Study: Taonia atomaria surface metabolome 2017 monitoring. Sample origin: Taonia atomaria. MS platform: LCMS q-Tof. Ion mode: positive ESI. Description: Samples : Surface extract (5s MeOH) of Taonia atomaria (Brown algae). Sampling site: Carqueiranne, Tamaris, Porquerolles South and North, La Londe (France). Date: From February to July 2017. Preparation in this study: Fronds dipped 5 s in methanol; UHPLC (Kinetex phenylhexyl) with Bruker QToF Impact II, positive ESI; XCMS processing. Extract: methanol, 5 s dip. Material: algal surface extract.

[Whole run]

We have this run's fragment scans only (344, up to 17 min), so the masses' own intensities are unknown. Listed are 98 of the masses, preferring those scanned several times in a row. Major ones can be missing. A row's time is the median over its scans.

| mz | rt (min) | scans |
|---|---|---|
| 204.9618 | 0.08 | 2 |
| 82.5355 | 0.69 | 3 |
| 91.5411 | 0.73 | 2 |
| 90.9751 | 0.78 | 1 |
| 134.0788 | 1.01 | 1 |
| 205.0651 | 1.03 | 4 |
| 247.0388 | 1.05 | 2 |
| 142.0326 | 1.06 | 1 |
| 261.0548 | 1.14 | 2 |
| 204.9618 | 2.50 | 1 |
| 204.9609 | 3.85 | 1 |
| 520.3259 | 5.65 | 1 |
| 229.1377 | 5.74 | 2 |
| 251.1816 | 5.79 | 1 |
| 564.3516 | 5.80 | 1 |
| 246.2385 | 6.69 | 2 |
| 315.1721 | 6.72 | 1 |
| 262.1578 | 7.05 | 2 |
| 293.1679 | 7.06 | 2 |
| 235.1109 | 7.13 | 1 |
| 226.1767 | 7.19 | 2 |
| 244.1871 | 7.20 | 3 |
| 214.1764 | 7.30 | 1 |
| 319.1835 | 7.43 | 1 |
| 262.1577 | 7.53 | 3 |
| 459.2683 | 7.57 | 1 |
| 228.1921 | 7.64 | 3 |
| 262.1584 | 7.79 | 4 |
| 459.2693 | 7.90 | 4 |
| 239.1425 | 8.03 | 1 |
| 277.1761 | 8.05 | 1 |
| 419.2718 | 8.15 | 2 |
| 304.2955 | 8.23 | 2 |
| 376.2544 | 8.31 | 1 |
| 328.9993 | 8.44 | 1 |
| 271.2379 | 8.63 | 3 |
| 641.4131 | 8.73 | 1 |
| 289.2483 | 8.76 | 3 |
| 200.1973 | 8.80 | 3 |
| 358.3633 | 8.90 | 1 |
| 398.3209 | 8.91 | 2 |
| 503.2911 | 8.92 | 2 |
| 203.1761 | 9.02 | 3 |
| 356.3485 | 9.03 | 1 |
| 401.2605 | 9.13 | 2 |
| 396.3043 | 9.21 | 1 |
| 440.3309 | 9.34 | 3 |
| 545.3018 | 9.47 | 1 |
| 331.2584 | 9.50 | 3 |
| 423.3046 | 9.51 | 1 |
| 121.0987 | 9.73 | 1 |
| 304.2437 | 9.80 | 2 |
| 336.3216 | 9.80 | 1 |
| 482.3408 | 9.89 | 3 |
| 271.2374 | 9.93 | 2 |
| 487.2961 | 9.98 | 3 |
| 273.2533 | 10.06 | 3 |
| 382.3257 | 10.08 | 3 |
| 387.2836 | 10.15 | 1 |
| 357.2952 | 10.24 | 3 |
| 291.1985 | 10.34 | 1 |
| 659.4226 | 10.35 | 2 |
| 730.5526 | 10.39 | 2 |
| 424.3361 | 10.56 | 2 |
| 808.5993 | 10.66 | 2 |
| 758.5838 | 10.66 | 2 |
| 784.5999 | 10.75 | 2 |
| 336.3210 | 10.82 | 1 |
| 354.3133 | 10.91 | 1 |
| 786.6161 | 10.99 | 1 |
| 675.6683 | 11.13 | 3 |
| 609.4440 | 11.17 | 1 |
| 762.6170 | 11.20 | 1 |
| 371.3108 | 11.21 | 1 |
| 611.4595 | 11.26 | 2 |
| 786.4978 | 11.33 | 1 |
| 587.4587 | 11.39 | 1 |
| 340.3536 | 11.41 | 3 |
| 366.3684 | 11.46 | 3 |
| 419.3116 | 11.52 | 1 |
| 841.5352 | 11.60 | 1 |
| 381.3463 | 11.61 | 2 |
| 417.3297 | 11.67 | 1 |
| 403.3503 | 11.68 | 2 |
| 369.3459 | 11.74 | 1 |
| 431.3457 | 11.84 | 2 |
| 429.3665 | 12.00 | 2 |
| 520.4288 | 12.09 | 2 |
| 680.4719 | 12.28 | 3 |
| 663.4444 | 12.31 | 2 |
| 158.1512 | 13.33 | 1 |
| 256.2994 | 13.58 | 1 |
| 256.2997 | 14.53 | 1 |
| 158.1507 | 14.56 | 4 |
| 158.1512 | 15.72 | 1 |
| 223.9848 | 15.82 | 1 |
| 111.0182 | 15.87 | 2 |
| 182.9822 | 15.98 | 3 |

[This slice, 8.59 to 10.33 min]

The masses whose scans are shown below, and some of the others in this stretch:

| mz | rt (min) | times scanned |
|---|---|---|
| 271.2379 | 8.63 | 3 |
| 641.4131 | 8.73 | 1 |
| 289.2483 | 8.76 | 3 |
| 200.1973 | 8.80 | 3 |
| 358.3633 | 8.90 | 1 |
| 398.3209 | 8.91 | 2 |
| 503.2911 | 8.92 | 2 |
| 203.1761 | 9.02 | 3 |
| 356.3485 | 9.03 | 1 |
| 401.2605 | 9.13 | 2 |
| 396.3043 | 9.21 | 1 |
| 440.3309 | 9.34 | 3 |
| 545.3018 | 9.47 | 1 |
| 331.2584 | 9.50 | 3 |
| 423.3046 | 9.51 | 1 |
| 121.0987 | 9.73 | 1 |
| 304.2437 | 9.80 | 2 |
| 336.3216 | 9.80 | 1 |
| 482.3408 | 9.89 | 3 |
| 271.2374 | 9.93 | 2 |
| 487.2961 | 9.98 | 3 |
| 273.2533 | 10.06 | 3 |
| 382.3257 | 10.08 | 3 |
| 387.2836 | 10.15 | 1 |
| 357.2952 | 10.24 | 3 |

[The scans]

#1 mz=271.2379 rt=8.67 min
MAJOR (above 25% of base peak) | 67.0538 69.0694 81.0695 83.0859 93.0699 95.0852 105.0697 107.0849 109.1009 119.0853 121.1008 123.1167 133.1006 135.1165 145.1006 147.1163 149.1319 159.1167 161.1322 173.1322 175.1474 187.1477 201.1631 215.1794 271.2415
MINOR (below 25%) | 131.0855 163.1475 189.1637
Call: Best ion formula, uncertain: C20H31+. (p = 0.80).
Annotated peaks:
  271.2415 precursor
  215.1794 C16H23+ (C4H8 lost)
  201.1631 C15H21+ (C5H10 lost)
  189.1637 C14H21+ (C6H10 lost)
  187.1477 C14H19+ (C6H12 lost)
  175.1474 C13H19+ (C7H12 lost)
  173.1322 C13H17+ (C7H14 lost)
  163.1475 C12H19+ (C8H12 lost)
  161.1322 C12H17+ (C8H14 lost)
  159.1167 C12H15+ (C8H16 lost)
  149.1319 C11H17+ (C9H14 lost)
  147.1163 C11H15+ (C9H16 lost)
  145.1006 C11H13+ (C9H18 lost)
  135.1165 C10H15+ (C10H16 lost)
  133.1006 C10H13+ (C10H18 lost)
  131.0855 C10H11+ (C10H20 lost)
  123.1167 C9H15+ (C11H16 lost)
  121.1008 C9H13+ (C11H18 lost)
  119.0853 C9H11+ (C11H20 lost)
  109.1009 C8H13+ (C12H18 lost)
  107.0849 C8H11+ (C12H20 lost)
  105.0697 C8H9+ (C12H22 lost)
  95.0852 C7H11+ (C13H20 lost)
  93.0699 C7H9+ (C13H22 lost)
  83.0859 C6H11+ (C14H20 lost)
  81.0695 C6H9+ (C14H22 lost)
  69.0694 C5H9+
  67.0538 C5H7+

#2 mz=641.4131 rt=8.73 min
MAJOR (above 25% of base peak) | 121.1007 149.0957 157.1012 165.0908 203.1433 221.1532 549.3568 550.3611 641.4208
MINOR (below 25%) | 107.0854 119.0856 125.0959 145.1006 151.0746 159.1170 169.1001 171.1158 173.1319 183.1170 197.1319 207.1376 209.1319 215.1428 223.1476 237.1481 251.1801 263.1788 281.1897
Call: By mass alone: 173.1319 C13H17+, 159.1170 C12H15+, 157.1012 C12H13+, 145.1006 C11H13+, 121.1007 C9H13+, 119.0856 C9H11+, 107.0854 C8H11+. Tentative formulas, best first: C35H62O8P+ 0.36; C42H57O5+ 0.18. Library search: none.

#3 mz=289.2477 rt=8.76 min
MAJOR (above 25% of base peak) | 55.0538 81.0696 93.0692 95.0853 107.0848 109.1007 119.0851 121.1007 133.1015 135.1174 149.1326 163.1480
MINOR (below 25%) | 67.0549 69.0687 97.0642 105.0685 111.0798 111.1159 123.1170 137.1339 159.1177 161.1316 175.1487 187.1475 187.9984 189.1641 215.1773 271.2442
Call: Best ion formula, uncertain: C20H33O+. (p = 0.80).
Annotated peaks:
  189.1641 C14H21+ (C6H12O lost)
  187.1475 C14H19+ (C6H14O lost)
  175.1487 C13H19+ (C7H14O lost)
  163.1480 C12H19+ (C8H14O lost)
  161.1316 C12H17+ (C8H16O lost)
  149.1326 C11H17+ (C9H16O lost)
  135.1174 C10H15+ (C10H18O lost)
  133.1015 C10H13+ (C10H20O lost)
  123.1170 C9H15+ (C11H18O lost)
  121.1007 C9H13+ (C11H20O lost)
  119.0851 C9H11+ (C11H22O lost)
  111.1159 C8H15+ (C12H18O lost)
  111.0798 C7H11O+ (C13H22 lost)
  109.1007 C8H13+ (C12H20O lost)
  107.0848 C8H11+ (C12H22O lost)
  97.0642 C6H9O+ (C14H24 lost)
  95.0853 C7H11+ (C13H22O lost)
  93.0692 C7H9+ (C13H24O lost)
  81.0696 C6H9+
  67.0549 C5H7+
  55.0538 C4H7+

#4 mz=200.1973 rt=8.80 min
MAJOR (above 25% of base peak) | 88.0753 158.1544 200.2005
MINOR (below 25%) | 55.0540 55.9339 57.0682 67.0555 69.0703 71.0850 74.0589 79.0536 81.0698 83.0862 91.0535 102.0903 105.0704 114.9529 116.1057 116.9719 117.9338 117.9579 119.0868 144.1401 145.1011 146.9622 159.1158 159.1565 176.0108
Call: Likely formula C12H25NO ([M+H]+, ion C12H26NO+). (p = 0.84).
Annotated peaks:
  200.2005 precursor
  158.1544 C9H20NO+ (C3H6 lost)
  102.0903 C5H12NO+ (C7H14 lost)
  88.0753 C4H10NO+ (C8H16 lost)
  83.0862 C6H11+ (C6H15NO lost)
  81.0698 C6H9+
  79.0536 C6H7+
  71.0850 C5H11+ (C7H15NO lost)
  69.0703 C5H9+ (C7H17NO lost)
  55.0540 C4H7+ (C8H19NO lost)

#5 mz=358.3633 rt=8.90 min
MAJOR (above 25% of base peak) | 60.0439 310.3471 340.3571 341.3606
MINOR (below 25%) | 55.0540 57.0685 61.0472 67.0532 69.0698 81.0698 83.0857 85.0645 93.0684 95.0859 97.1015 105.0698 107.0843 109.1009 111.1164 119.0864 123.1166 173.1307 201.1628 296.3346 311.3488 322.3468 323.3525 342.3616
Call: Likely formula C22H47NO2 ([M+H]+, ion C22H48NO2+). (p = 0.97).
Annotated peaks:
  340.3571 C22H46NO+ (H2O lost)
  322.3468 C22H44N+ (2 H2O lost)
  310.3471 C21H44N+ (CH4O2 lost)
  123.1166 C9H15+
  111.1164 C8H15+
  109.1009 C8H13+
  97.1015 C7H13+
  95.0859 C7H11+
  83.0857 C6H11+
  81.0698 C6H9+
  69.0698 C5H9+
  67.0532 C5H7+
  60.0439 C2H6NO+
  55.0540 C4H7+

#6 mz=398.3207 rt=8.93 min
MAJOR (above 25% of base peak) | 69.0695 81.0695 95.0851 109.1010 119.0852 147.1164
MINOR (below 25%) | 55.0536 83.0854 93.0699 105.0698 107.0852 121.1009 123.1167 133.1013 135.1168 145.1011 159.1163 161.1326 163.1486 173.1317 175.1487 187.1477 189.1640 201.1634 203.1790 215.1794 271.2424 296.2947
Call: By mass alone: 173.1317 C13H17+, 163.1486 C12H19+, 161.1326 C12H17+, 159.1163 C12H15+, 147.1164 C11H15+, 145.1011 C11H13+, 135.1168 C10H15+, 133.1013 C10H13+, 123.1167 C9H15+, 121.1009 C9H13+, 119.0852 C9H11+, 109.1010 C8H13+, 107.0852 C8H11+, 105.0698 C8H9+, 95.0851 C7H11+, 93.0699 C7H9+, 83.0854 C6H11+, 81.0695 C6H9+, 69.0695 C5H9+, 55.0536 C4H7+. No formula scored well. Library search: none.

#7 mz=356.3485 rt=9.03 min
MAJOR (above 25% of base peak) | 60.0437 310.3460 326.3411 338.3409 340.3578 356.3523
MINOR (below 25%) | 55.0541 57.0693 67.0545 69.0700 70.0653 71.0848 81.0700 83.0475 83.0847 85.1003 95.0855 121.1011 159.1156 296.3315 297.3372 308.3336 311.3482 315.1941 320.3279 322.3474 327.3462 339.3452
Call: Likely formula C22H45NO2 ([M+H]+, ion C22H46NO2+). This scan alone may not settle the call. (p = 0.76).
Structure candidates for C22H45NO2 [M+H]+, most likely first:
  2-amino-1-hydroxydocosan-3-one, CCCCCCCCCCCCCCCCCCCC(=O)C(N)CO (0.15)
  not listed (0.85)
Annotated peaks:
  356.3523 precursor
  338.3409 C22H44NO+ (H2O lost)
  326.3411 C21H44NO+ (CH2O lost)
  310.3460 C21H44N+ (CH2O2 lost)
  296.3315 C20H42N+ (C2H4O2 lost)
  121.1011 C9H13+
  95.0855 C7H11+
  85.1003 C6H13+
  83.0847 C6H11+
  81.0700 C6H9+
  71.0848 C5H11+
  70.0653 C4H8N+
  69.0700 C5H9+
  67.0545 C5H7+
  60.0437 C2H6NO+
  57.0693 C4H9+
  55.0541 C4H7+

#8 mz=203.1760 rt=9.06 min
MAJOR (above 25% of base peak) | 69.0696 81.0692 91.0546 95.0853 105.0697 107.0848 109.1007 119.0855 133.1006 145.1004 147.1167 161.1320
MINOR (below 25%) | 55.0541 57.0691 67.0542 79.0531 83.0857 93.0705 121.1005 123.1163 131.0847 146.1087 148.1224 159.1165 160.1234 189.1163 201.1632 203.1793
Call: By mass alone: 123.1163 C9H15+, 109.1007 C8H13+, 95.0853 C7H11+, 83.0857 C6H11+, 81.0692 C6H9+, 69.0696 C5H9+, 67.0542 C5H7+, 57.0691 C4H9+, 55.0541 C4H7+. No formula scored well. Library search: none.

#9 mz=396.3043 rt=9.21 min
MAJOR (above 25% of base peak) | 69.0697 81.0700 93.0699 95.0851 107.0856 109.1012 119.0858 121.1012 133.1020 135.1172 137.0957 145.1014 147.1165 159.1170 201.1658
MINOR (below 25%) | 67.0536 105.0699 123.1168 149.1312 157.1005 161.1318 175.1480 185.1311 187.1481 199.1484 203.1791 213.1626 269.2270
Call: By mass alone: 161.1318 C12H17+, 159.1170 C12H15+, 157.1005 C12H13+, 147.1165 C11H15+, 145.1014 C11H13+, 135.1172 C10H15+, 133.1020 C10H13+, 123.1168 C9H15+, 121.1012 C9H13+, 119.0858 C9H11+, 109.1012 C8H13+, 107.0856 C8H11+, 105.0699 C8H9+, 95.0851 C7H11+, 93.0699 C7H9+, 81.0700 C6H9+, 69.0697 C5H9+, 67.0536 C5H7+. No formula scored well. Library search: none.

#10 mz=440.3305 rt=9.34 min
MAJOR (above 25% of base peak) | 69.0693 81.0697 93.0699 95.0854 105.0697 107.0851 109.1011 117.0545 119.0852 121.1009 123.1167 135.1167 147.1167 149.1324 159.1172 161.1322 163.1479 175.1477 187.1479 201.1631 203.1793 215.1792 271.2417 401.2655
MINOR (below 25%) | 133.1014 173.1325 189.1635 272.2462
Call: By mass alone: 173.1325 C13H17+, 163.1479 C12H19+, 161.1322 C12H17+, 159.1172 C12H15+, 149.1324 C11H17+, 147.1167 C11H15+, 135.1167 C10H15+, 133.1014 C10H13+, 123.1167 C9H15+, 121.1009 C9H13+, 119.0852 C9H11+, 117.0545 C5H9O3+, 109.1011 C8H13+, 107.0851 C8H11+, 105.0697 C8H9+, 95.0854 C7H11+, 93.0699 C7H9+, 81.0697 C6H9+, 69.0693 C5H9+. Tentative formulas, best first: C32H42N+ 0.26. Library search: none.

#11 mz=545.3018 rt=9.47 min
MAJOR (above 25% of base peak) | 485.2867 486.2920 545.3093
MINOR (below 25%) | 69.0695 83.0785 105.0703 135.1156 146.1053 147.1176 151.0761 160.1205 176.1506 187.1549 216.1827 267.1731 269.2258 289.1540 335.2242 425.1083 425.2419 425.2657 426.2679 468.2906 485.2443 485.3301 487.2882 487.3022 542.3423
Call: Best ion formula, uncertain: C29H46NaO8+. (p = 0.53).
Structure candidates for C29H46O8 [M+Na]+, most likely first:
  COC(=O)CCC(C)C1CCC2C3C(O)C(O)C4CC(OC(C)=O)CCC4(C)C3CC(OC(C)=O)C12C (0.14)
  COCOC1CCC2(C)C(C1)CC(OC(C)=O)C1C2CC(OC(C)=O)C2(C)C1CCC2C1(C)OCCO1 (0.06)
  COC(=O)CCC(C)C1CCC2C3C(OC(C)=O)CC4CC(O)CC(O)C4(C)C3CC(OC(C)=O)C12C (0.05)
  COC(=O)CCC(C)C1(O)CCC2C3C(OC(C)=O)CC4(O)CC(OC(C)=O)CCC4(C)C3CCC21C (0.04)
  not listed (0.71)
Annotated peaks:
  545.3093 precursor
  485.2867 C27H42NaO6+ (C2H4O2 lost)

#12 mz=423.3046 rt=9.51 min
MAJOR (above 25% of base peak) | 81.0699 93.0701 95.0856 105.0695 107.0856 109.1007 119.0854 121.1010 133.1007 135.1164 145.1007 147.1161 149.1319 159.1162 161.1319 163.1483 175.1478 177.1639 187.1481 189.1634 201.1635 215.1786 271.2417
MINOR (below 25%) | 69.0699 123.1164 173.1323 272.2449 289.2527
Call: By mass alone: 173.1323 C13H17+, 163.1483 C12H19+, 161.1319 C12H17+, 159.1162 C12H15+, 149.1319 C11H17+, 147.1161 C11H15+, 145.1007 C11H13+, 135.1164 C10H15+, 133.1007 C10H13+, 123.1164 C9H15+, 121.1010 C9H13+, 119.0854 C9H11+, 109.1007 C8H13+, 107.0856 C8H11+, 105.0695 C8H9+, 95.0856 C7H11+, 93.0701 C7H9+, 81.0699 C6H9+, 69.0699 C5H9+. Tentative formulas, best first: C23H44NaO5+ 0.09. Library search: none.

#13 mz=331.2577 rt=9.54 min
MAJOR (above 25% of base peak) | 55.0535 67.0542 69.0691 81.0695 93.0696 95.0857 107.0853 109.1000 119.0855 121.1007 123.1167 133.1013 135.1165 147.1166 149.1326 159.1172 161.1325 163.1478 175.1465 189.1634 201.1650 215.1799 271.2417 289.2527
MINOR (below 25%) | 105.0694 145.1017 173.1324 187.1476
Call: C20H36NaO2+ fits the precursor's mass; [M+Na]+ of C20H36O2. Structure not assigned.
Annotated peaks:
  289.2527 C20H33O+
  271.2417 C20H31+
  189.1634 C14H21+
  173.1324 C13H17+
  163.1478 C12H19+ (C8H17NaO2 lost)
  161.1325 C12H17+
  159.1172 C12H15+
  149.1326 C11H17+ (C9H19NaO2 lost)
  147.1166 C11H15+
  145.1017 C11H13+
  135.1165 C10H15+ (C10H21NaO2 lost)
  133.1013 C10H13+
  123.1167 C9H15+
  121.1007 C9H13+
  119.0855 C9H11+
  107.0853 C8H11+
  105.0694 C8H9+
  95.0857 C7H11+
  93.0696 C7H9+
  81.0695 C6H9+
  69.0691 C5H9+
  67.0542 C5H7+
  55.0535 C4H7+

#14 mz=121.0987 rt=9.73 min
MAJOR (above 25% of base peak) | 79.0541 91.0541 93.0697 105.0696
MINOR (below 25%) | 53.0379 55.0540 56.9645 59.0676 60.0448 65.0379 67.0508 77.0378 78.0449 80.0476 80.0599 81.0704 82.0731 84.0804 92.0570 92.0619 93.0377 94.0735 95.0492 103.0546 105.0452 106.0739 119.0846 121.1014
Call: Ion formula C9H13+; adduct and structure open. (p = 0.92).
Annotated peaks:
  121.1014 precursor
  105.0696 C8H9+ (CH4 lost)
  93.0697 C7H9+ (C2H4 lost)
  91.0541 C7H7+ (C2H6 lost)
  81.0704 C6H9+ (C3H4 lost)
  79.0541 C6H7+ (C3H6 lost)
  77.0378 C6H5+ (C3H8 lost)
  65.0379 C5H5+ (C4H8 lost)
  55.0540 C4H7+ (C5H6 lost)
  53.0379 C4H5+ (C5H8 lost)

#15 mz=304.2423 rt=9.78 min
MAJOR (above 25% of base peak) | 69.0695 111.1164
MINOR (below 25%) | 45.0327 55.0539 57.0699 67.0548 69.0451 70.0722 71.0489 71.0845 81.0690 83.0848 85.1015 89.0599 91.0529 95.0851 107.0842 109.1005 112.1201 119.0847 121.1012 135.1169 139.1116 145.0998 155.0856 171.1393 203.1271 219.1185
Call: By mass alone: 111.1164 C8H15+, 95.0851 C7H11+, 89.0599 C4H9O2+, 85.1015 C6H13+, 83.0848 C6H11+, 81.0690 C6H9+, 71.0845 C5H11+, 69.0695 C5H9+, 67.0548 C5H7+, 57.0699 C4H9+, 55.0539 C4H7+, 45.0327 C2H5O+. No formula scored well. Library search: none.

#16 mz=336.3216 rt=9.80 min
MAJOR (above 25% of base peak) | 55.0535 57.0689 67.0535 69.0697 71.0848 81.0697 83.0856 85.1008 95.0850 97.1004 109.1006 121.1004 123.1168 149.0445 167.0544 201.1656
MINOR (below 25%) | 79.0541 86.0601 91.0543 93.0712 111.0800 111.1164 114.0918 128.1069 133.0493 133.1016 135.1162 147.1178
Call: A weak lead: FA 22:2 amide, C22H41NO, [M+H]+. (p = 0.88).
Annotated peaks:
  135.1162 C10H15+
  133.1016 C10H13+
  128.1069 C7H14NO+
  123.1168 C9H15+
  121.1004 C9H13+
  114.0918 C6H12NO+
  111.1164 C8H15+
  111.0800 C7H11O+
  109.1006 C8H13+
  97.1004 C7H13+
  95.0850 C7H11+
  91.0543 C7H7+
  86.0601 C4H8NO+
  85.1008 C6H13+
  83.0856 C6H11+
  81.0697 C6H9+
  79.0541 C6H7+
  71.0848 C5H11+
  69.0697 C5H9+
  67.0535 C5H7+
  57.0689 C4H9+
  55.0535 C4H7+

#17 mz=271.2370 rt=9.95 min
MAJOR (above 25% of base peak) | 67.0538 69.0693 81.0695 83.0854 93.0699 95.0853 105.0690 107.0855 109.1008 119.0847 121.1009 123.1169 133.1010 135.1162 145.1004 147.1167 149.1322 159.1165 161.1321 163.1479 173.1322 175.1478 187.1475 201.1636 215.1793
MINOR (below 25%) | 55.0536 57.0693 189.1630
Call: Best ion formula, uncertain: C20H31+. (p = 0.80).
Annotated peaks:
  215.1793 C16H23+ (C4H8 lost)
  201.1636 C15H21+ (C5H10 lost)
  189.1630 C14H21+ (C6H10 lost)
  187.1475 C14H19+ (C6H12 lost)
  175.1478 C13H19+ (C7H12 lost)
  173.1322 C13H17+ (C7H14 lost)
  163.1479 C12H19+ (C8H12 lost)
  161.1321 C12H17+ (C8H14 lost)
  159.1165 C12H15+ (C8H16 lost)
  149.1322 C11H17+ (C9H14 lost)
  147.1167 C11H15+ (C9H16 lost)
  145.1004 C11H13+ (C9H18 lost)
  135.1162 C10H15+ (C10H16 lost)
  133.1010 C10H13+ (C10H18 lost)
  123.1169 C9H15+ (C11H16 lost)
  121.1009 C9H13+ (C11H18 lost)
  119.0847 C9H11+ (C11H20 lost)
  109.1008 C8H13+ (C12H18 lost)
  107.0855 C8H11+ (C12H20 lost)
  105.0690 C8H9+ (C12H22 lost)
  95.0853 C7H11+ (C13H20 lost)
  93.0699 C7H9+ (C13H22 lost)
  83.0854 C6H11+ (C14H20 lost)
  81.0695 C6H9+ (C14H22 lost)
  69.0693 C5H9+
  67.0538 C5H7+
  57.0693 C4H9+
  55.0536 C4H7+

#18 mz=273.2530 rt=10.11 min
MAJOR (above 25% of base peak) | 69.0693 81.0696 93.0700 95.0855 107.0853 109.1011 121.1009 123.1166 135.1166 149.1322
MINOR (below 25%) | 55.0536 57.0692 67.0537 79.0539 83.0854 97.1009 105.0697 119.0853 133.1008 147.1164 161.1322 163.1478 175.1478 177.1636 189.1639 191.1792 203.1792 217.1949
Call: By mass alone: 97.1009 C7H13+, 83.0854 C6H11+, 81.0696 C6H9+, 69.0693 C5H9+, 67.0537 C5H7+, 57.0692 C4H9+, 55.0536 C4H7+. Tentative formulas, best first: C15H33N2O2+ 0.10. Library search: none.

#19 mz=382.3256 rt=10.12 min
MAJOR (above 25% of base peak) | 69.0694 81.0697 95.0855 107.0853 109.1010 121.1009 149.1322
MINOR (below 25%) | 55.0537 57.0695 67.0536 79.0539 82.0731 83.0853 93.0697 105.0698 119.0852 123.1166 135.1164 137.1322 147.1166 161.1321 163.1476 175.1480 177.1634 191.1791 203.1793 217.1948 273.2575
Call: Likely formula C23H40O3 ([M+NH4]+, ion C23H44NO3+). (p = 0.86). Likely class: Prenol lipids.
Annotated peaks:
  273.2575 C20H33+
  203.1793 C15H23+
  191.1791 C14H23+ (C9H21NO3 lost)
  177.1634 C13H21+
  175.1480 C13H19+
  163.1476 C12H19+
  161.1321 C12H17+
  149.1322 C11H17+
  147.1166 C11H15+
  137.1322 C10H17+
  135.1164 C10H15+
  123.1166 C9H15+
  121.1009 C9H13+
  119.0852 C9H11+
  109.1010 C8H13+
  107.0853 C8H11+
  105.0698 C8H9+
  95.0855 C7H11+
  93.0697 C7H9+
  83.0853 C6H11+
  81.0697 C6H9+
  79.0539 C6H7+
  69.0694 C5H9+
  67.0536 C5H7+
  57.0695 C4H9+
  55.0537 C4H7+

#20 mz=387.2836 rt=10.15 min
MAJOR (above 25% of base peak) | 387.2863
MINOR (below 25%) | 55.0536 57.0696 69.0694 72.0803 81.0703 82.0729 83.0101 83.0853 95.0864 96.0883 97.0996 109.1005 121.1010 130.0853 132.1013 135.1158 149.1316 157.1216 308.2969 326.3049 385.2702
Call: Comes out with scan 19, and the two masses fit one molecule, C23H40O3, as [M+NH4]+ there and [M+Na]+ here. That would make the ion C23H40NaO3+.

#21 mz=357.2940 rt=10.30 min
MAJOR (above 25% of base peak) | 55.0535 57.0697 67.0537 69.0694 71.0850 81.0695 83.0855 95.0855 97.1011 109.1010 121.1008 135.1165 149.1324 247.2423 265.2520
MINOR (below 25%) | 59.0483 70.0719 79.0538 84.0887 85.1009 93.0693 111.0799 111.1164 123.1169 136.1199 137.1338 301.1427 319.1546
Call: By mass alone: 149.1324 C11H17+, 135.1165 C10H15+, 123.1169 C9H15+, 121.1008 C9H13+, 111.1164 C8H15+, 109.1010 C8H13+, 97.1011 C7H13+, 95.0855 C7H11+, 93.0693 C7H9+, 85.1009 C6H13+, 83.0855 C6H11+, 81.0695 C6H9+, 79.0538 C6H7+, 71.0850 C5H11+, 69.0694 C5H9+, 67.0537 C5H7+, 59.0483 C3H7O+, 57.0697 C4H9+, 55.0535 C4H7+. No formula scored well. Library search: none.

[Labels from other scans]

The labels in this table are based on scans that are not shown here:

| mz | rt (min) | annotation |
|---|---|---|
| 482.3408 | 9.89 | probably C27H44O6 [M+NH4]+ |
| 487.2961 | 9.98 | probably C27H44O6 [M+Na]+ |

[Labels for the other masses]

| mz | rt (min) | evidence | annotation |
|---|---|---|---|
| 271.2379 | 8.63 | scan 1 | tentatively C20H31+ |
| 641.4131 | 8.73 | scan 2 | unlabelled |
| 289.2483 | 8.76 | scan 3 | tentatively C20H33O+ |
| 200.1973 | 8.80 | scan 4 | probably C12H25NO [M+H]+ |
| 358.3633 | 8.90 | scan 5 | probably C22H47NO2 [M+H]+ |
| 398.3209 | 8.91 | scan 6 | unlabelled |
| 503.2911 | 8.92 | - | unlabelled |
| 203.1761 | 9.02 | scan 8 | unlabelled |
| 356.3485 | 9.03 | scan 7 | probably C22H45NO2 [M+H]+ |
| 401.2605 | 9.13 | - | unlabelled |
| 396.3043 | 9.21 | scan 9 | unlabelled |
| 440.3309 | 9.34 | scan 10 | unlabelled |
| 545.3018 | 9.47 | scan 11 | tentatively C29H46NaO8+ |
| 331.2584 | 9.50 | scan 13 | probably C20H36O2 [M+Na]+ |
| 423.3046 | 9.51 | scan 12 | unlabelled |
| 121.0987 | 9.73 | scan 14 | C9H13+ |
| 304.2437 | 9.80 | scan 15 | unlabelled |
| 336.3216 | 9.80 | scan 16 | tentatively FA 22:2 amide, C22H41NO [M+H]+, usually a lab contaminant |
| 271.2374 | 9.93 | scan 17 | tentatively C20H31+ |
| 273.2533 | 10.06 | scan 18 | unlabelled |
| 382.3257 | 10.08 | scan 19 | probably C23H40O3 [M+NH4]+ |
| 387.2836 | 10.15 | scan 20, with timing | probably [M+Na]+ of the molecule that gives 382.3257 (C23H40O3) |
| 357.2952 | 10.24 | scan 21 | unlabelled |

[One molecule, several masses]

- At 10.08 min, 2 masses probably come from one molecule, C23H40O3: 382.3257 [M+NH4]+ and 387.2836 [M+Na]+.